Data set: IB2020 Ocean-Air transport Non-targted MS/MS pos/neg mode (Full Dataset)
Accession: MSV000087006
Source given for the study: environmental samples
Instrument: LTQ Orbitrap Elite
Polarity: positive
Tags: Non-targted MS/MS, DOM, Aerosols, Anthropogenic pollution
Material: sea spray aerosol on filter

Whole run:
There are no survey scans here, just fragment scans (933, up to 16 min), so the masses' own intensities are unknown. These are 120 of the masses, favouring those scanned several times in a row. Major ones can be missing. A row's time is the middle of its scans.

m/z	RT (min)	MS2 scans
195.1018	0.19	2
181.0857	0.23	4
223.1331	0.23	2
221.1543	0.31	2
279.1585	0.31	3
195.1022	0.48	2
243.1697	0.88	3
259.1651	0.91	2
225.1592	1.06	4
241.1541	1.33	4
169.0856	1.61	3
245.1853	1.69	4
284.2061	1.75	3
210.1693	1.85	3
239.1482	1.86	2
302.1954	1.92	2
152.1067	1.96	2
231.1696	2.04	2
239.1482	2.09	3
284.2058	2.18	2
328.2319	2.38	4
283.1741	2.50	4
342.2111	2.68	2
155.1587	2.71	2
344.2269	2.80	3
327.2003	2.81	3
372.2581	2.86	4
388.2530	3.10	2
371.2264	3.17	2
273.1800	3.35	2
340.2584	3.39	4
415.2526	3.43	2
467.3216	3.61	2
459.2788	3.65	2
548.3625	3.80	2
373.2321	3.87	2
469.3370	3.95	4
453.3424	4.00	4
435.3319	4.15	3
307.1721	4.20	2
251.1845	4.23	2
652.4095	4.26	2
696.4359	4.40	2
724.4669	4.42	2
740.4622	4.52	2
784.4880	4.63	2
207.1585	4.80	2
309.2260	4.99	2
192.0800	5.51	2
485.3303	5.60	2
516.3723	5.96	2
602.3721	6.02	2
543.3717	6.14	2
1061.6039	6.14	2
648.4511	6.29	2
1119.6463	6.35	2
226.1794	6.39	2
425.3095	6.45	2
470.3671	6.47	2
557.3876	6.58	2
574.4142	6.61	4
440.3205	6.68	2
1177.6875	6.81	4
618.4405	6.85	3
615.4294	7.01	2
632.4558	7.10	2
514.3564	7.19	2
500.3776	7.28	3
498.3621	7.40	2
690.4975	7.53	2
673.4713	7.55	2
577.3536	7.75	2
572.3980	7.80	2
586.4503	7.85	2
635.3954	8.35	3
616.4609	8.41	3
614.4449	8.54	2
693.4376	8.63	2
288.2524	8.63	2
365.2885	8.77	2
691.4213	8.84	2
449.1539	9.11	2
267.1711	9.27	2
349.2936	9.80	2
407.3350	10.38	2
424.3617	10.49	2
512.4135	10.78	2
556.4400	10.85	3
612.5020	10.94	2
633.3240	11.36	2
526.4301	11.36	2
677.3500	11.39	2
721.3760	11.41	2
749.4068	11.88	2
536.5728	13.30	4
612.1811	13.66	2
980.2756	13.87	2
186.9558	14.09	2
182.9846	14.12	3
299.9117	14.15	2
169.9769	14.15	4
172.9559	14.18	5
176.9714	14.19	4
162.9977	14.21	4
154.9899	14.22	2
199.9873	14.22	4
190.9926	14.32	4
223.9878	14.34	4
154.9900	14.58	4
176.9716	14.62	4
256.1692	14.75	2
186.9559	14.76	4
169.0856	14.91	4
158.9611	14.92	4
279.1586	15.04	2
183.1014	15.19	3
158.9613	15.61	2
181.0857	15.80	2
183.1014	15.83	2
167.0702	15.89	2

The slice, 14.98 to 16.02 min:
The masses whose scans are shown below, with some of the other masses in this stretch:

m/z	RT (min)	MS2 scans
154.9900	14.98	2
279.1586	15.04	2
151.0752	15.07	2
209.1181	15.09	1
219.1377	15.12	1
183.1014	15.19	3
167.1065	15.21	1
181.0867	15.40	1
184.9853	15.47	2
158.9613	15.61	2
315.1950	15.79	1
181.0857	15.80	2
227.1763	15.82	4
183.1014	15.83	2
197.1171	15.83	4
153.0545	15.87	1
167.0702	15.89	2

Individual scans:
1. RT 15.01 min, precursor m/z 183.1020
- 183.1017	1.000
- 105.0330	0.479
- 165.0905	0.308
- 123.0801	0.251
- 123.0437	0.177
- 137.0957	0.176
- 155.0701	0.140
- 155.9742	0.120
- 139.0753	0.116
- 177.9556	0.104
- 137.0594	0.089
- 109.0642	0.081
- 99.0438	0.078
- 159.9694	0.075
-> Mass differences fit H2O to 165.0905, C2H4 to 155.0701, CH2O2 to 137.0957, C2H4O2 to 123.0801. Fragments with one fitting formula: 165.0905 C10H13O2+, 137.0957 C9H13O+, 137.0594 C8H9O2+, 123.0801 C8H11O+, 123.0437 C7H7O2+, 109.0642 C7H9O+, 99.0438 C5H7O2+.

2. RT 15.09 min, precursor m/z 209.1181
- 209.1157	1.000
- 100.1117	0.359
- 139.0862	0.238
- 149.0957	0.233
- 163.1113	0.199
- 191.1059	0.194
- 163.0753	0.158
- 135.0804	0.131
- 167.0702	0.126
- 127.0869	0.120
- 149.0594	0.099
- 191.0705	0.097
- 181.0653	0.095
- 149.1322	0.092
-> Mass differences fit C3H6 to 167.0702, C2H6O to 163.0753. Fragments with one fitting formula: 163.1113 C11H15O+, 149.1322 C11H17+, 149.0957 C10H13O+.

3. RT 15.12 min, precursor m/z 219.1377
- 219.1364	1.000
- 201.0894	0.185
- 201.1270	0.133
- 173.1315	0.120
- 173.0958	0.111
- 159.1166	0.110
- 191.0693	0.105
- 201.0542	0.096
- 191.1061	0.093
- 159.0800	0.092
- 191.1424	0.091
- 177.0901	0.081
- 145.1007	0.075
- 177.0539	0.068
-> Best ion formula, uncertain: C14H19O2+. Estimated probability 0.80.
Peak formulas, by exact mass:
  145.1007 C11H13+ (loss of C3H6O2)
  159.0800 C11H11O+ (loss of C3H8O)
  159.1166 C12H15+ (loss of C2H4O2)
  173.0958 C12H13O+ (loss of C2H6O)
  173.1315 C13H17+ (loss of CH2O2)
  177.0901 C11H13O2+ (loss of C3H6)
  191.1061 C12H15O2+ (loss of C2H4)
  191.1424 C13H19O+ (loss of CO)
  201.1270 C14H17O+ (loss of H2O)
  219.1364 precursor

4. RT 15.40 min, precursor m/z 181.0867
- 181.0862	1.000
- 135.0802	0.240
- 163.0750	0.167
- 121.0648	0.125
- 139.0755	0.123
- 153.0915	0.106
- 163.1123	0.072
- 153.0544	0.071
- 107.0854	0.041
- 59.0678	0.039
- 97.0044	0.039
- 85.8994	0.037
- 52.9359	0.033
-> Mass differences fit H2O to 163.0750, C2H2O to 139.0755, CH2O2 to 135.0802, C2H4O2 to 121.0648. Fragments with one fitting formula: 153.0544 C8H9O3+, 135.0802 C9H11O+, 107.0854 C8H11+.

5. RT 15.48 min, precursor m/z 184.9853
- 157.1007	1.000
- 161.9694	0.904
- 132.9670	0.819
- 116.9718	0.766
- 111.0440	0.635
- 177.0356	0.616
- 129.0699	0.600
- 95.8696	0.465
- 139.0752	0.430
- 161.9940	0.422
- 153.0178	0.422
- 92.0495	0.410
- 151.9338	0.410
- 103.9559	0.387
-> Likely inorganic or metal-containing ion. A better scan would help confirm this. Estimated probability 0.78.

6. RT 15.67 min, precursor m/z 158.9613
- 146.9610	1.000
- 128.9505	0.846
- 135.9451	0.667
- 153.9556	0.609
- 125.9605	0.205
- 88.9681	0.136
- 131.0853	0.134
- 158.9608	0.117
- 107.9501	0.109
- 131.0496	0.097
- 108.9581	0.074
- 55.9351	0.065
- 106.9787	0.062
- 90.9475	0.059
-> Likely inorganic or metal-containing ion. Estimated probability 0.80.

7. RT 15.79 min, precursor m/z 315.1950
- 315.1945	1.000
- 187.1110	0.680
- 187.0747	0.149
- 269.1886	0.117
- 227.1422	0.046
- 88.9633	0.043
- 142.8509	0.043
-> [M+H]+ of C20H26O3; best candidate, uncertain: CC(C)c1ccc2c(c1)C(=O)CC1C(C)(C(=O)O)CCCC21C. Estimated probability 0.58.
Peak formulas, by exact mass:
  187.0747 C12H11O2+
  187.1110 C13H15O+
  227.1422 C16H19O+ (loss of C4H8O2)
  269.1886 C19H25O+ (loss of CH2O2)
  315.1945 precursor
Ranked candidates for C20H26O3 [M+H]+:
  CC(C)c1ccc2c(c1)C(=O)CC1C(C)(C(=O)O)CCCC21C: 58%
  CC(C)c1ccc2c(c1)C(=O)CC1C(C)(OC=O)CCCC21C: 9%
  CC(C)c1cc2c(cc1O)C1(C)CCCC3(C)C(=O)OC(C2)C31: 5%
  CC(C)c1ccc2c(c1)C(=O)CC1(C)C(C(=O)O)CCCC21C: 4%
  not listed: 24%

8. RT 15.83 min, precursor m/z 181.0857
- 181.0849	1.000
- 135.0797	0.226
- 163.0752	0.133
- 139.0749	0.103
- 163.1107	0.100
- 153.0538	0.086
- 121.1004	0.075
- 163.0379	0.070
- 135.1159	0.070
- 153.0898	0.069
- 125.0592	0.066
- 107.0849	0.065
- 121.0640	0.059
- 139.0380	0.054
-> Likely formula C10H12O3 ([M+H]+, ion C10H13O3+). Estimated probability 0.83.
Peak formulas, by exact mass:
  107.0849 C8H11+ (loss of C2H2O3)
  121.0640 C8H9O+ (loss of C2H4O2)
  125.0592 C7H9O2+ (loss of C3H4O)
  135.0797 C9H11O+ (loss of CH2O2)
  139.0380 C7H7O3+ (loss of C3H6)
  139.0749 C8H11O2+ (loss of C2H2O)
  153.0538 C8H9O3+ (loss of C2H4)
  153.0898 C9H13O2+ (loss of CO)
  163.0752 C10H11O2+ (loss of H2O)
  181.0849 precursor

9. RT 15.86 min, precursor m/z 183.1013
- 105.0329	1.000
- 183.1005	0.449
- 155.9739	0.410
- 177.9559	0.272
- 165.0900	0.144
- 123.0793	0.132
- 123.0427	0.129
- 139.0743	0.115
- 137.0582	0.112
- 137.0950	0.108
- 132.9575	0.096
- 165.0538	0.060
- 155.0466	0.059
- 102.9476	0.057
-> Likely formula C10H14O3 ([M+H]+, ion C10H15O3+). Estimated probability 0.78.
Peak formulas, by exact mass:
  105.0329 C7H5O+
  123.0427 C7H7O2+ (loss of C3H8O)
  123.0793 C8H11O+ (loss of C2H4O2)
  137.0582 C8H9O2+ (loss of C2H6O)
  137.0950 C9H13O+ (loss of CH2O2)
  139.0743 C8H11O2+ (loss of C2H4O)
  165.0900 C10H13O2+ (loss of H2O)
  183.1005 precursor

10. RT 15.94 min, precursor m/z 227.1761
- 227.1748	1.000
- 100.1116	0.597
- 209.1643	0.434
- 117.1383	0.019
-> Mass differences fit H2O to 209.1643. Fragments with one fitting formula: 100.1116 C6H14N+.

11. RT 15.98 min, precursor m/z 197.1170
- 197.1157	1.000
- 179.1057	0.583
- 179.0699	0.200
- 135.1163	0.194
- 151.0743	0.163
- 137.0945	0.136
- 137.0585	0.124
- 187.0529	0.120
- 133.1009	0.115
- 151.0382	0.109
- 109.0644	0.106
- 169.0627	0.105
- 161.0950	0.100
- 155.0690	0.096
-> [M+H]+ of C11H16O3; probably Loliolide, CC1(C)CC(O)CC2(C)OC(=O)C=C12 or a near isomer. Estimated probability 0.80. Likely class: Benzofurans.
Peak formulas, by exact mass:
  109.0644 C7H9O+ (loss of C4H8O2)
  133.1009 C10H13+ (loss of CH2O2 + H2O)
  135.1163 C10H15+ (loss of CH2O3)
  137.0585 C8H9O2+ (loss of C3H8O)
  137.0945 C9H13O+ (loss of C2H4O2)
  151.0743 C9H11O2+ (loss of C2H6O)
  155.0690 C8H11O3+ (loss of C3H6)
  161.0950 C11H13O+ (loss of 2 H2O)
  179.1057 C11H15O2+ (loss of H2O)
  197.1157 precursor
Ranked candidates for C11H16O3 [M+H]+:
  Loliolide, CC1(C)CC(O)CC2(C)OC(=O)C=C12: 41%
  not listed: 59%

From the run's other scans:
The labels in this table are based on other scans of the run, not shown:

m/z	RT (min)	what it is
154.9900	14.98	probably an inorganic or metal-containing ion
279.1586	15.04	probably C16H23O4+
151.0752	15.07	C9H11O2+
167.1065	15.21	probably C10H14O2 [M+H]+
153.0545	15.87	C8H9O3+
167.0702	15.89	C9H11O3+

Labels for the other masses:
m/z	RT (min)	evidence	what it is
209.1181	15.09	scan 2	no label
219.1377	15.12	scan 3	tentatively C14H19O2+
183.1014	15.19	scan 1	no label
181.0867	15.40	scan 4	no label
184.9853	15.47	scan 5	probably an inorganic or metal-containing ion
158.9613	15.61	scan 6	probably an inorganic or metal-containing ion
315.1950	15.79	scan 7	tentatively CC(C)c1ccc2c(c1)C(=O)CC1C(C)(C(=O)O)CCCC21C, C20H26O3 [M+H]+
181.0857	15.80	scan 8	probably C10H12O3 [M+H]+
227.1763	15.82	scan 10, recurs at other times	no label (perhaps background, or a peak's tail)
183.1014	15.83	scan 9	probably C10H14O3 [M+H]+
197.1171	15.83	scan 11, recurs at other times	likely Loliolide or an isomer, C11H16O3 [M+H]+ (perhaps background, or a peak's tail)